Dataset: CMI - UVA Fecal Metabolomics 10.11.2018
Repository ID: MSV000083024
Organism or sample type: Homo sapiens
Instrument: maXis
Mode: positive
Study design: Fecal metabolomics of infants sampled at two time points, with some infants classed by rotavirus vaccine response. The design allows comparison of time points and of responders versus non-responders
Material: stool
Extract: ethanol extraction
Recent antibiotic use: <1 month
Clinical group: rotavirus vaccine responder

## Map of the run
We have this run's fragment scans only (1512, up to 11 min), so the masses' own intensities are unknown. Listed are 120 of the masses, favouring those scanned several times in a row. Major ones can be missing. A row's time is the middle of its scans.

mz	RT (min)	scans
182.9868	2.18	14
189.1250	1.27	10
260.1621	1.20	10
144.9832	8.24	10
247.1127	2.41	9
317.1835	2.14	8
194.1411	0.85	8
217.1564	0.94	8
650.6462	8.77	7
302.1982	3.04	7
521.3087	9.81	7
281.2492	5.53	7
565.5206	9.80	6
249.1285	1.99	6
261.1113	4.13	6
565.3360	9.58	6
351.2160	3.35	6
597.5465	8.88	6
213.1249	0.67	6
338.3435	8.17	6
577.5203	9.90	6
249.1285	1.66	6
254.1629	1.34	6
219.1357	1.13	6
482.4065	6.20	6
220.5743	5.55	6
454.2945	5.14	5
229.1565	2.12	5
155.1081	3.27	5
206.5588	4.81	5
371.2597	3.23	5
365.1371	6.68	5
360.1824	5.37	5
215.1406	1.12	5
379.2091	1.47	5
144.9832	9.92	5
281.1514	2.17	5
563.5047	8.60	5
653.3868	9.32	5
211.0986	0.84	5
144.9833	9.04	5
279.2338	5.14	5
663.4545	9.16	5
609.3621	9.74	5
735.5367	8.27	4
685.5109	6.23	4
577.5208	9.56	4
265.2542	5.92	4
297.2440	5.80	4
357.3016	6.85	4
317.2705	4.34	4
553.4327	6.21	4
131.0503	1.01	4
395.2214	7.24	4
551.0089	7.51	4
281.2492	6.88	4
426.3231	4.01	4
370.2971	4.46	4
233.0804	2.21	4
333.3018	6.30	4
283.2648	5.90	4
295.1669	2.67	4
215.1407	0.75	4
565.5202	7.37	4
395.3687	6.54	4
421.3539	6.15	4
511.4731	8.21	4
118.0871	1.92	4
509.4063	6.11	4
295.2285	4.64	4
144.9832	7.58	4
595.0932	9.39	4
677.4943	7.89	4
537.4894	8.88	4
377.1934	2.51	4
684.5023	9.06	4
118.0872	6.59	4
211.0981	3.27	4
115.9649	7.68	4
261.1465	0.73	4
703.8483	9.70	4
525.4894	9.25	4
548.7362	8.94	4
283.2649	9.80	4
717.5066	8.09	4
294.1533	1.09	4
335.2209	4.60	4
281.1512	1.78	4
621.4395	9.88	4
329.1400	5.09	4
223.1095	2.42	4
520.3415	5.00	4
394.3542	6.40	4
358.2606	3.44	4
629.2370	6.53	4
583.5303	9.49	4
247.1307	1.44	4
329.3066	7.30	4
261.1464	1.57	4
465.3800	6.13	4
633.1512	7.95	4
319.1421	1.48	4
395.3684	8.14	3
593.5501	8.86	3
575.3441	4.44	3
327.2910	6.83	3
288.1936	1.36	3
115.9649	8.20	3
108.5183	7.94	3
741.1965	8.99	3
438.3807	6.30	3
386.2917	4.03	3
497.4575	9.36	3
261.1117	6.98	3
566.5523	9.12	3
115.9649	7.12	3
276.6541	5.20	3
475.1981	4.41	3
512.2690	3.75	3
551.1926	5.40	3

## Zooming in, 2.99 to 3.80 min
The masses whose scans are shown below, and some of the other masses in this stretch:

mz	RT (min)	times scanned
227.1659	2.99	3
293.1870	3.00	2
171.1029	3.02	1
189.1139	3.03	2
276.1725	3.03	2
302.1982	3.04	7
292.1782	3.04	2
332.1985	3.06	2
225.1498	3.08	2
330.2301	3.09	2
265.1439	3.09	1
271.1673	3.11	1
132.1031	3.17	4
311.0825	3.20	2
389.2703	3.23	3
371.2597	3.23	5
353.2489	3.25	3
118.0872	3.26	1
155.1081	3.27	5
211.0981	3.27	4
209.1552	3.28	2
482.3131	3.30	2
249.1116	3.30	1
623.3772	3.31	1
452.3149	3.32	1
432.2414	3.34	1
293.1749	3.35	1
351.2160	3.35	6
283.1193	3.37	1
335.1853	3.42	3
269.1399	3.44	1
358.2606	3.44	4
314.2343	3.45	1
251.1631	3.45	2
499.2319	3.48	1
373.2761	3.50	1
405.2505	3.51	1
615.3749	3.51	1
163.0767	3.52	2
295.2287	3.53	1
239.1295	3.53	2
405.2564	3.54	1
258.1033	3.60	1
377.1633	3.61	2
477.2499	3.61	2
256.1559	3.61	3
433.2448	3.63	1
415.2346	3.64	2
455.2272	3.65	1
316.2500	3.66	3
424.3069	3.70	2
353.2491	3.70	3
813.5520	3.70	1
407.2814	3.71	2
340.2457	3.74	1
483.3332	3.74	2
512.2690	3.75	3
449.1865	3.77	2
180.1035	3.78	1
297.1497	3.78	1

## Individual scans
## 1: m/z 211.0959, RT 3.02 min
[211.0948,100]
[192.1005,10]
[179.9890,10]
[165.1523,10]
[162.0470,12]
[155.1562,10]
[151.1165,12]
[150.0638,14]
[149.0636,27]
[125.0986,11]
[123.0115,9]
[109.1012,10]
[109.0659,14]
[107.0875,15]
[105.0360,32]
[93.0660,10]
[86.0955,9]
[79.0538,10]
Mass differences fit C5H8O4 to 79.0538.

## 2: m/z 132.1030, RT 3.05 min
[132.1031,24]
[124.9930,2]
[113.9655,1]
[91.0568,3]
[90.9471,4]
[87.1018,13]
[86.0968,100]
Ion C6H14NO2+, likely [M+H]+ of C6H13NO2; structure open.
Peaks:
  86.0968 = C5H12N+ loss of CH2O2
  132.1031 = C6H14NO2+ (precursor)

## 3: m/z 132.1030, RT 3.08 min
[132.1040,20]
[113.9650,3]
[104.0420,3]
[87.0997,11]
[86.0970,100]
Ion C6H14NO2+, likely [M+H]+ of C6H13NO2; structure open.
Peaks:
  86.0970 = C5H12N+ loss of CH2O2
  132.1040 = C6H14NO2+ (precursor)
Possible structures for C6H13NO2 [M+H]+ (probability):
  Leucine, CC(C)CC(N)C(=O)O 0.31
  Isoleucine, CCC(C)C(N)C(=O)O 0.07
  something else 0.62

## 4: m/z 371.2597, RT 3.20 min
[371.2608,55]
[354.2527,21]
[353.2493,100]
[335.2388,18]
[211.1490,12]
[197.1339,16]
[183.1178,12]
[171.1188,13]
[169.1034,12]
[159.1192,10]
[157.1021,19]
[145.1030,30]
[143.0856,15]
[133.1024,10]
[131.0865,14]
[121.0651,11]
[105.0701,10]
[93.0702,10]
Composition C24H35O3+; not identified further.
Peaks:
  93.0702 = C7H9+
  105.0701 = C8H9+
  121.0651 = C8H9O+
  131.0865 = C10H11+
  133.1024 = C10H13+
  143.0856 = C11H11+
  145.1030 = C11H13+
  157.1021 = C12H13+
  159.1192 = C12H15+
  169.1034 = C13H13+
  171.1188 = C13H15+
  183.1178 = C14H15+
  197.1339 = C15H17+
  211.1490 = C16H19+
  335.2388 = C24H31O+ loss of 2 H2O
  353.2493 = C24H33O2+ loss of H2O
  371.2608 = C24H35O3+ (precursor)

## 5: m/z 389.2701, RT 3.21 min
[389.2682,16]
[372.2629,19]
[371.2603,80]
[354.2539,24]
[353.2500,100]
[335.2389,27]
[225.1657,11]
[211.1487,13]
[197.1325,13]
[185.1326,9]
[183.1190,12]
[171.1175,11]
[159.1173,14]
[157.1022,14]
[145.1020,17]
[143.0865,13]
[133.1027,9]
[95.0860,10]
[M+H-2H2O]+, C24H40O6, CC(CCC(=O)O)C1CCC2C3C(O)C(O)C4CC(O)CCC4(C)C3CC(O)C12C, 3alpha,6beta,7beta,12alpha-Tetrahydroxy-5beta-cholan-24-oic Acid [level 2] Could also be 1beta-Hydroxycholic acid (CC(CCC(=O)O)C1CCC2C3C(O)CC4CC(O)CC(O)C4(C)C3CC(O)C12C).
Peaks:
  95.0860 = C7H11+
  133.1027 = C10H13+
  143.0865 = C11H11+
  145.1020 = C11H13+
  157.1022 = C12H13+
  159.1173 = C12H15+
  171.1175 = C13H15+
  183.1190 = C14H15+
  185.1326 = C14H17+
  211.1487 = C16H19+
  225.1657 = C17H21+
  335.2389 = C24H31O+ loss of 3 H2O
  353.2500 = C24H33O2+ loss of 2 H2O
  371.2603 = C24H35O3+ loss of H2O
  389.2682 = C24H37O4+ (precursor)

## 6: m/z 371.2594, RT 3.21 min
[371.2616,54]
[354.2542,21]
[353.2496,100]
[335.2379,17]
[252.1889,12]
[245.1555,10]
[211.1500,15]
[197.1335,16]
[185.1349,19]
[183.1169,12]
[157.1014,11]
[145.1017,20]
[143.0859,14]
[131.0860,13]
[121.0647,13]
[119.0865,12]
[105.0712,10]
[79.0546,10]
Level 3: related to the [M+H-2H2O]+ ion of 3a,4b,7a-trihydroxy-5b-cholanoic acid, CC(CCC(=O)O)C1CCC2C3C(O)CC4C(O)C(O)CCC4(C)C3CCC12C, with -H2 (-2.0157 Da). Ion formula C24H35O3+. The link is tentative.
Peaks:
  105.0712 = C8H9+
  119.0865 = C9H11+
  131.0860 = C10H11+
  143.0859 = C11H11+
  145.1017 = C11H13+
  157.1014 = C12H13+
  185.1349 = C14H17+
  197.1335 = C15H17+
  211.1500 = C16H19+
  245.1555 = C16H21O2+
  252.1889 = C19H24+•
  335.2379 = C24H31O+ loss of 2 H2O
  353.2496 = C24H33O2+ loss of H2O
  371.2616 = C24H35O3+ (precursor)

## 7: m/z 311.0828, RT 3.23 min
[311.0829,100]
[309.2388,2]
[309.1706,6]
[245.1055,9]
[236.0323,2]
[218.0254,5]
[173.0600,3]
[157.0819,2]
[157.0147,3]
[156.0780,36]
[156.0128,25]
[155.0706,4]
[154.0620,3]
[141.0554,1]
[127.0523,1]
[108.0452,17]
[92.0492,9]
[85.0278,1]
Tentative: Sulfadimethoxine (C12H14N4O4S, [M+H]+), COc1cc(NS(=O)(=O)c2ccc(N)cc2)nc(OC)n1, or a close isomer. Could also be Sulfadoxine (COc1ncnc(NS(=O)(=O)c2ccc(N)cc2)c1OC).
Peaks:
  92.0492 = C6H6N+
  108.0452 = C6H6NO+
  127.0523 = C5H7N2O2+
  154.0620 = C6H8N3O2+
  155.0706 = C8H11O3+
  156.0128 = C6H6NO2S+
  156.0780 = C6H10N3O2+
  218.0254 = C6H8N3O4S+ loss of C6H7N
  245.1055 = C12H13N4O2+ loss of H2O2S
  311.0829 = C12H15N4O4S+ (precursor)

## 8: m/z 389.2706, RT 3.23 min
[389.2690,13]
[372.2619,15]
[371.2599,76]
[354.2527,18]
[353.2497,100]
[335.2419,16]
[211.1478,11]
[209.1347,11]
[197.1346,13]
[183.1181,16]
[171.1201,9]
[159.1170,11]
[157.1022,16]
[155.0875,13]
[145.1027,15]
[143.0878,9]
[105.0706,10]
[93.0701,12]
Composition C24H37O4+; not identified further.
Peaks:
  93.0701 = C7H9+
  105.0706 = C8H9+
  143.0878 = C11H11+
  145.1027 = C11H13+
  155.0875 = C12H11+
  157.1022 = C12H13+
  159.1170 = C12H15+
  183.1181 = C14H15+
  197.1346 = C15H17+
  209.1347 = C16H17+
  335.2419 = C24H31O+ loss of 3 H2O
  353.2497 = C24H33O2+ loss of 2 H2O
  371.2599 = C24H35O3+ loss of H2O
  389.2690 = C24H37O4+ (precursor)

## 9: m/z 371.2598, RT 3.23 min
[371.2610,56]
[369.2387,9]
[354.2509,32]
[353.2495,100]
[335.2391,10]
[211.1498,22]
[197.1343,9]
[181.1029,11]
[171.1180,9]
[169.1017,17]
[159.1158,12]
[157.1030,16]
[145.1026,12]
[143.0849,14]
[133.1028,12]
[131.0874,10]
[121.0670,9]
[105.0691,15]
Composition C24H35O3+; not identified further.
Peaks:
  131.0874 = C10H11+
  133.1028 = C10H13+
  145.1026 = C11H13+
  157.1030 = C12H13+
  169.1017 = C13H13+
  171.1180 = C13H15+
  181.1029 = C14H13+
  197.1343 = C15H17+
  211.1498 = C16H19+
  335.2391 = C24H31O+ loss of 2 H2O
  353.2495 = C24H33O2+ loss of H2O
  371.2610 = C24H35O3+ (precursor)

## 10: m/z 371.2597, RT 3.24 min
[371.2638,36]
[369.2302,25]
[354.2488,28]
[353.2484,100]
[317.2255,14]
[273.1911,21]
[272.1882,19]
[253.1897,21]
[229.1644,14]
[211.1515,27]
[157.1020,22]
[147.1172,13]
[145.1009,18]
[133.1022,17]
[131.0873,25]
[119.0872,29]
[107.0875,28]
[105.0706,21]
Composition C24H35O3+; not identified further.
Peaks:
  105.0706 = C8H9+
  107.0875 = C8H11+
  119.0872 = C9H11+
  131.0873 = C10H11+
  133.1022 = C10H13+
  147.1172 = C11H15+
  157.1020 = C12H13+
  353.2484 = C24H33O2+ loss of H2O
  371.2638 = C24H35O3+ (precursor)

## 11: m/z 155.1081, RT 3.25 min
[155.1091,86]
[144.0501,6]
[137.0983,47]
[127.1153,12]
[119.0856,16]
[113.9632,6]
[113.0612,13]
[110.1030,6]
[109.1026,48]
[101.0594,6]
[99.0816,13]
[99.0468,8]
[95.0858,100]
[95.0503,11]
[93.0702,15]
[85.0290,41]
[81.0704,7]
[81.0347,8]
Ion C9H15O2+, likely [M+H]+ of C9H14O2; structure open.
Peaks:
  81.0347 = C5H5O+ loss of C4H10O
  81.0704 = C6H9+ loss of C3H6O2
  85.0290 = C4H5O2+ loss of C5H10
  93.0702 = C7H9+ loss of C2H6O2
  95.0503 = C6H7O+ loss of C3H8O
  95.0858 = C7H11+ loss of C2H4O2
  99.0816 = C6H11O+ loss of C3H4O
  101.0594 = C5H9O2+ loss of C4H6
  109.1026 = C8H13+ loss of CH2O2
  113.0612 = C6H9O2+ loss of C3H6
  119.0856 = C9H11+ loss of 2 H2O
  137.0983 = C9H13O+ loss of H2O
  155.1091 = C9H15O2+ (precursor)
Possible structures for C9H14O2 [M+H]+ (probability):
  5-pent-1-enyloxolan-2-one, CCCC=CC1CCC(=O)O1 0.14
  5-(3-methylbut-1-enyl)oxolan-2-one, CC(C)C=CC1CCC(=O)O1 0.04
  something else 0.82

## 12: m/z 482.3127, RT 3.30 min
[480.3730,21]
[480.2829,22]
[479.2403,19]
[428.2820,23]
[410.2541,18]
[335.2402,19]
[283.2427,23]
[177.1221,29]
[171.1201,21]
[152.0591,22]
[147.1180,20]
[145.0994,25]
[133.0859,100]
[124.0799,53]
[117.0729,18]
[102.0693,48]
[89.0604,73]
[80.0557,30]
Mass differences fit 3 H2O to 428.2820. By mass alone: 147.1180 C11H15+, 89.0604 C4H9O2+. Often a marker: 89.0604 (polyethylene glycol unit); isomers are possible.

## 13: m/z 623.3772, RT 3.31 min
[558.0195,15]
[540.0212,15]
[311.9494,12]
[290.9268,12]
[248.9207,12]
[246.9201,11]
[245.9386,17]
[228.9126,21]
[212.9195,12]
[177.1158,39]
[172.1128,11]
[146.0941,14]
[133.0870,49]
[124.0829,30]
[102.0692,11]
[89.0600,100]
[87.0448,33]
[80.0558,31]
By mass alone: 89.0600 C4H9O2+, 87.0448 C4H7O2+. Often a marker: 89.0600 (polyethylene glycol unit); isomers are possible.

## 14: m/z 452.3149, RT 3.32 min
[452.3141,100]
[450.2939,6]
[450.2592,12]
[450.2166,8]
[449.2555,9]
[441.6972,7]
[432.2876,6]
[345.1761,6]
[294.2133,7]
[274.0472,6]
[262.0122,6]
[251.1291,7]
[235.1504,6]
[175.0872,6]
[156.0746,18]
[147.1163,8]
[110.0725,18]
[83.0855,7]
Tentative composition C24H42N3O5+. A better scan would help confirm this.

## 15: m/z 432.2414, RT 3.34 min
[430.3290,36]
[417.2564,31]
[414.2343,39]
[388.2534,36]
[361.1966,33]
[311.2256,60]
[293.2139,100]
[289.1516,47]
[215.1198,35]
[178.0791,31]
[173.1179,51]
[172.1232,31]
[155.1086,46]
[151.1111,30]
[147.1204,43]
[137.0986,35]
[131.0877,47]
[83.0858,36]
Mass differences fit H2O to 414.2343, CO2 to 388.2534. By mass alone: 155.1086 C9H15O2+, 131.0877 C10H11+, 83.0858 C6H11+.

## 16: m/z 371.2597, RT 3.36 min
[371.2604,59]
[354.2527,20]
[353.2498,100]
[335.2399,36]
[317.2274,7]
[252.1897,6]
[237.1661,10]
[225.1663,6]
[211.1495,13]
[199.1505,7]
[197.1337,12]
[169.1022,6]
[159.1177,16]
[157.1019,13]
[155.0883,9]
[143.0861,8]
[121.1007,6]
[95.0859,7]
Composition C24H35O3+; not identified further.
Peaks:
  95.0859 = C7H11+
  143.0861 = C11H11+
  157.1019 = C12H13+
  159.1177 = C12H15+
  169.1022 = C13H13+
  197.1337 = C15H17+
  199.1505 = C15H19+
  211.1495 = C16H19+
  225.1663 = C17H21+
  237.1661 = C18H21+
  317.2274 = C24H29+ loss of 3 H2O
  335.2399 = C24H31O+ loss of 2 H2O
  353.2498 = C24H33O2+ loss of H2O
  371.2604 = C24H35O3+ (precursor)

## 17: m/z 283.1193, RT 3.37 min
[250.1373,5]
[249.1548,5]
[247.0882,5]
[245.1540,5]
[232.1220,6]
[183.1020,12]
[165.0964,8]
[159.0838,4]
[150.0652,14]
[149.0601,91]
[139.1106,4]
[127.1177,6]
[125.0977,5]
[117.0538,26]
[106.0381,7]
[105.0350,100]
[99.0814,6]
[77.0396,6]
Ion C14H19O6+, likely [M+H]+ of C14H18O6; structure open.
Peaks:
  77.0396 = C6H5+
  99.0814 = C6H11O+
  105.0350 = C7H5O+
  125.0977 = C8H13O+
  149.0601 = C9H9O2+
  183.1020 = C10H15O3+
Possible structures for C14H18O6 [M+H]+ (probability):
  2-[2-(2-methoxy-2-oxoethoxy)ethoxy]ethyl benzoate, COC(=O)COCCOCCOC(=O)c1ccccc1 0.21
  2-[2-(acetyloxymethoxy)ethoxy]ethyl benzoate, CC(=O)OCOCCOCCOC(=O)c1ccccc1 0.21
  3-[2-(2-benzoyloxyethoxy)ethoxy]propanoic acid, O=C(O)CCOCCOCCOC(=O)c1ccccc1 0.11
  something else 0.47

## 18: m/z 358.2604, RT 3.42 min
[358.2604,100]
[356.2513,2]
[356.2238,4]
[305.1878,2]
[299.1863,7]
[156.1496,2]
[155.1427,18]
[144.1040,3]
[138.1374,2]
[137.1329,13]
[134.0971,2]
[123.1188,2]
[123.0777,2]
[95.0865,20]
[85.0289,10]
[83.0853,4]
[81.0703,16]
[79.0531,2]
Lipid: CAR 12:1;O (C19H35NO5, [M+H]+).
Peaks:
  81.0703 = C6H9+
  83.0853 = C6H11+
  85.0289 = C4H5O2+
  95.0865 = C7H11+
  123.1188 = C9H15+
  134.0971 = C9H12N+
  137.1329 = C10H17+
  144.1040 = C7H14NO2+
  299.1863 = C16H27O5+ loss of C3H9N
  358.2604 = C19H36NO5+ (precursor)

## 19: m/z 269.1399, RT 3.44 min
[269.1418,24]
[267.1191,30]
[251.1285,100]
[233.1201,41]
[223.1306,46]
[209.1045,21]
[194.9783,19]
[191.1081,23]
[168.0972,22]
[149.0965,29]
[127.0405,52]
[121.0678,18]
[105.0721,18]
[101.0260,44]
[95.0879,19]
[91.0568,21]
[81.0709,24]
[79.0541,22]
Composition C14H21O5+; not identified further. Some main peaks are unassigned, so the spectrum may be mixed.

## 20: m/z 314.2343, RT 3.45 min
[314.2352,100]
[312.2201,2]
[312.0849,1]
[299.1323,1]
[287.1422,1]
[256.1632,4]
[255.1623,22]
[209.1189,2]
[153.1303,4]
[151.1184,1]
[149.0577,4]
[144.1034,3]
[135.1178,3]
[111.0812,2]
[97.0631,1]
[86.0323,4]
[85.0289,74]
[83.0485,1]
[M+H]+ of CAR 10:1, C17H31NO4 (rule-based lipid annotation).
Peaks:
  85.0289 = C4H5O2+
  135.1178 = C10H15+
  144.1034 = C7H14NO2+
  255.1623 = C14H23O4+ loss of C3H9N
  314.2352 = C17H32NO4+ (precursor)

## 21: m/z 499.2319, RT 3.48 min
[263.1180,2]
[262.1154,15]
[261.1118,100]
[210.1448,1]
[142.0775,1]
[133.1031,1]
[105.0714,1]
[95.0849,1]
Composition C26H36NaO8+; not identified further.
Peaks:
  261.1118 = C13H18NaO4+

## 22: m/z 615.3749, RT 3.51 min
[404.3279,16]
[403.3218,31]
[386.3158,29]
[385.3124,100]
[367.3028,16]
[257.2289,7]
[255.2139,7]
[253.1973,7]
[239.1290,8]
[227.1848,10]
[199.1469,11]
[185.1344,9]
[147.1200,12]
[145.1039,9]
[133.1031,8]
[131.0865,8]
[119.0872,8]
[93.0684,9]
Ion C32H55O11+, likely [M+H]+ of C32H54O11; structure open.
Peaks:
  119.0872 = C9H11+
  131.0865 = C10H11+
  133.1031 = C10H13+
  185.1344 = C14H17+
  239.1290 = C13H19O4+
  253.1973 = C19H25+
  255.2139 = C19H27+
  257.2289 = C19H29+
  385.3124 = C26H41O2+
  403.3218 = C26H43O3+

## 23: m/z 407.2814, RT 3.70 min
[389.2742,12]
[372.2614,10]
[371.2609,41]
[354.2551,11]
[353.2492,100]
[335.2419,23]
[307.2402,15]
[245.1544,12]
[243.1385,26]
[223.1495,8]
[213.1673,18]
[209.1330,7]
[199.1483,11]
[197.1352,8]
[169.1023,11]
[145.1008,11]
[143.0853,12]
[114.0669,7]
Formula C24H38O5, ion [M+H]+. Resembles 3-alpha-7-beta-12-keto (CC(CCC(=O)O)C1CCC2C3C(O)CC4CC(O)CCC4(C)C3CC(=O)C12C) but not peak for peak; possibly an isomer.
Peaks:
  197.1352 = C15H17+
  199.1483 = C15H19+
  245.1544 = C16H21O2+
  335.2419 = C24H31O+
  353.2492 = C24H33O2+ loss of 3 H2O
  371.2609 = C24H35O3+ loss of 2 H2O
  389.2742 = C24H37O4+ loss of H2O

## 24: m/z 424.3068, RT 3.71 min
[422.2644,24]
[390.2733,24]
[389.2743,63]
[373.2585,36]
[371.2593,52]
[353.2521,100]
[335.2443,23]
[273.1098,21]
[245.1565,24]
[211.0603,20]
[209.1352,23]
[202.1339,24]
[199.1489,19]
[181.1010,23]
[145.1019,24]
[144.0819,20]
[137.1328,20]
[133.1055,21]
Appears at about the same time as scan 23, and together they fit one molecule, C24H38O5, as [M+H]+ there and [M+NH4]+ here. [M+NH4]+ of C24H38O5; a weak lead is 3-alpha-7-beta-12-keto, CC(CCC(=O)O)C1CCC2C3C(O)CC4CC(O)CCC4(C)C3CC(=O)C12C or something close to it.

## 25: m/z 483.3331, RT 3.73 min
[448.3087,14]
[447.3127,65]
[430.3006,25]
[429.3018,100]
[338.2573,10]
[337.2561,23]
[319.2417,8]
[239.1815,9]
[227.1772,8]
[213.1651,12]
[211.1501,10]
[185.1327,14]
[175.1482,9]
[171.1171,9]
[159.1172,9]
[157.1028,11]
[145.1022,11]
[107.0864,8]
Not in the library, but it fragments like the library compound (CC(CCC(=O)OCCCO)C1CCC2C3C(O)CC4CC(O)CCC4(C)C3CC(O)C12C) offset by +15.9949 = +O. So [M+H]+ of C27H46O7. The scaffold is a hypothesis.
Peaks:
  107.0864 = C8H11+
  145.1022 = C11H13+
  157.1028 = C12H13+
  159.1172 = C12H15+
  171.1171 = C13H15+
  185.1327 = C14H17+
  211.1501 = C16H19+
  213.1651 = C16H21+
  337.2561 = C24H33O+
  429.3018 = C27H41O4+ loss of 3 H2O
  447.3127 = C27H43O5+ loss of 2 H2O

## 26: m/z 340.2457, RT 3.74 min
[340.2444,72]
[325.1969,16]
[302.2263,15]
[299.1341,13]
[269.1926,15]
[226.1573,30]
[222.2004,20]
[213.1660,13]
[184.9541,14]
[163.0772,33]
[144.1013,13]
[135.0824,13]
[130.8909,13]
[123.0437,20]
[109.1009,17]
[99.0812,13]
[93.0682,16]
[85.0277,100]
By mass alone: 135.0824 C9H11O+.

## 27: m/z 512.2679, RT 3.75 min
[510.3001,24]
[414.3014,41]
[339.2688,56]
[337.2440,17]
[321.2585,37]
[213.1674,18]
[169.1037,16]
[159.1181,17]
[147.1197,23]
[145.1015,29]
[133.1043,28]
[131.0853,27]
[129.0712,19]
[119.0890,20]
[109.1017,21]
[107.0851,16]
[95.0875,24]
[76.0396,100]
Tentative composition C26H42NO7S+. A better scan would help confirm this.
Peaks:
  76.0396 = C2H6NO2+
  109.1017 = C8H13+
  119.0890 = C6H15S+
  129.0712 = C10H9+
  145.1015 = C11H13+
  159.1181 = C12H15+
  169.1037 = C13H13+
  213.1674 = C13H25S+
  321.2585 = C24H33+
  337.2440 = C17H37O4S+
  339.2688 = C24H35O+

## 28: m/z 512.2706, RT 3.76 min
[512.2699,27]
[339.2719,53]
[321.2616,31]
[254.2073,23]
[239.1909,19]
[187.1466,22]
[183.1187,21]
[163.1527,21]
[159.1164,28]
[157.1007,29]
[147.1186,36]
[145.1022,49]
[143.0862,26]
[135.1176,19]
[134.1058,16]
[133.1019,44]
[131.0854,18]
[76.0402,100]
Tentative composition C26H42NO7S+.
Peaks:
  76.0402 = C2H6NO2+
  133.1019 = C10H13+
  135.1176 = C10H15+
  143.0862 = C11H11+
  145.1022 = C11H13+
  147.1186 = C11H15+
  183.1187 = C14H15+
  512.2699 = C26H42NO7S+ (precursor)

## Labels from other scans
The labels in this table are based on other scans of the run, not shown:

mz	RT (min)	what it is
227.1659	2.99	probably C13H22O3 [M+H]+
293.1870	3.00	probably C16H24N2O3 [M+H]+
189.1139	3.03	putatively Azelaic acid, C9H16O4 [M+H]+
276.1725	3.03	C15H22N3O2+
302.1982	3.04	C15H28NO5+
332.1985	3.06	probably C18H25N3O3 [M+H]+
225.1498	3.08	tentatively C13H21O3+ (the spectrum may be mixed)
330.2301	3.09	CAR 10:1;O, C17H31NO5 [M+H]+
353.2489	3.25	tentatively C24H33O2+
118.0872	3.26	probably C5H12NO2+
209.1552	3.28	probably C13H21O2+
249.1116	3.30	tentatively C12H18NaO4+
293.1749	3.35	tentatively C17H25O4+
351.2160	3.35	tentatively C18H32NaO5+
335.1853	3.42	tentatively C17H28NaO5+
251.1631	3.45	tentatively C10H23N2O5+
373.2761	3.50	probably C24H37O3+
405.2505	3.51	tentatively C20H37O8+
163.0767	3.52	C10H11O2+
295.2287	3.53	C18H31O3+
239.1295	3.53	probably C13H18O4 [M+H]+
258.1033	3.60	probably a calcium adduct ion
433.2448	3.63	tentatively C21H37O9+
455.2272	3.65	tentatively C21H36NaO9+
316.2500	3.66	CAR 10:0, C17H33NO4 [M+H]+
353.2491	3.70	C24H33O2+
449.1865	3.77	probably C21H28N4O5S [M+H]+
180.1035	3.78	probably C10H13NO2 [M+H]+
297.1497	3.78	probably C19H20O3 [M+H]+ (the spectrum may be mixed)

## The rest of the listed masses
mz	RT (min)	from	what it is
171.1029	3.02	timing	probably [M+H-H2O]+ of the molecule that gives 189.1139 (putatively Azelaic acid)
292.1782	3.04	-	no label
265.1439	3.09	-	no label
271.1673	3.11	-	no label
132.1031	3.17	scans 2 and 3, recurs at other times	probably C6H13NO2 [M+H]+ (perhaps background, or a peak's tail)
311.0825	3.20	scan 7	tentatively Sulfadimethoxine or an isomer, C12H14N4O4S [M+H]+, often an added standard
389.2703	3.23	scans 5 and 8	putatively 3alpha,6beta,7beta,12alpha-Tetrahydroxy-5beta-cholan-24-oic Acid or an isomer, C24H40O6 [M+H-2H2O]+
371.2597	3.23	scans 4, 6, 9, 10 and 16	C24H35O3+
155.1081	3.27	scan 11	probably C9H14O2 [M+H]+
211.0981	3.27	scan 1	no label
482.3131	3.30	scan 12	no label
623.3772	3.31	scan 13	no label
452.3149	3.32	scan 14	tentatively C24H42N3O5+
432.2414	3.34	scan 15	no label
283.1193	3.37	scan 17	probably C14H18O6 [M+H]+
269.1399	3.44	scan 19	probably C14H21O5+ (the spectrum may be mixed)
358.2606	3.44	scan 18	CAR 12:1;O, C19H35NO5 [M+H]+
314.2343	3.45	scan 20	CAR 10:1, C17H31NO4 [M+H]+
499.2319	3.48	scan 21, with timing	probably [2M+Na]+ of the molecule that gives 239.1295 (C13H18O4)
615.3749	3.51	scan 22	probably C32H54O11 [M+H]+
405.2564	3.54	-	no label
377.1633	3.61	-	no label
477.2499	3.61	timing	probably [2M+H]+ of the molecule that gives 239.1295 (C13H18O4)
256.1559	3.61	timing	probably [M+NH4]+ of the molecule that gives 239.1295 (C13H18O4)
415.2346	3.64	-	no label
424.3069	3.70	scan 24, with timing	probably [M+NH4]+ of the molecule that gives 407.2814 (tentatively 3-alpha-7-beta-12-keto or an isomer)
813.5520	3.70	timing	probably [2M+H]+ of the molecule that gives 407.2814 (tentatively 3-alpha-7-beta-12-keto or an isomer)
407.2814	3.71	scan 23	tentatively 3-alpha-7-beta-12-keto or an isomer, C24H38O5 [M+H]+
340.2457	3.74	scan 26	no label
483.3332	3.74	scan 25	probably C27H46O7 [M+H]+
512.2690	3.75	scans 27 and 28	tentatively C26H42NO7S+

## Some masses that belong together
- At 3.03 min, 2 masses probably come from one molecule, putatively Azelaic acid (C9H16O4): 189.1139 [M+H]+ and 171.1029 [M+H-H2O]+.
- At 3.53 min, 4 masses probably come from one molecule, C13H18O4: 239.1295 [M+H]+, 256.1559 [M+NH4]+, 477.2499 [2M+H]+ and 499.2319 [2M+Na]+.
- At 3.71 min, 3 masses probably come from one molecule, tentatively 3-alpha-7-beta-12-keto or an isomer (C24H38O5): 407.2814 [M+H]+, 424.3069 [M+NH4]+ and 813.5520 [2M+H]+.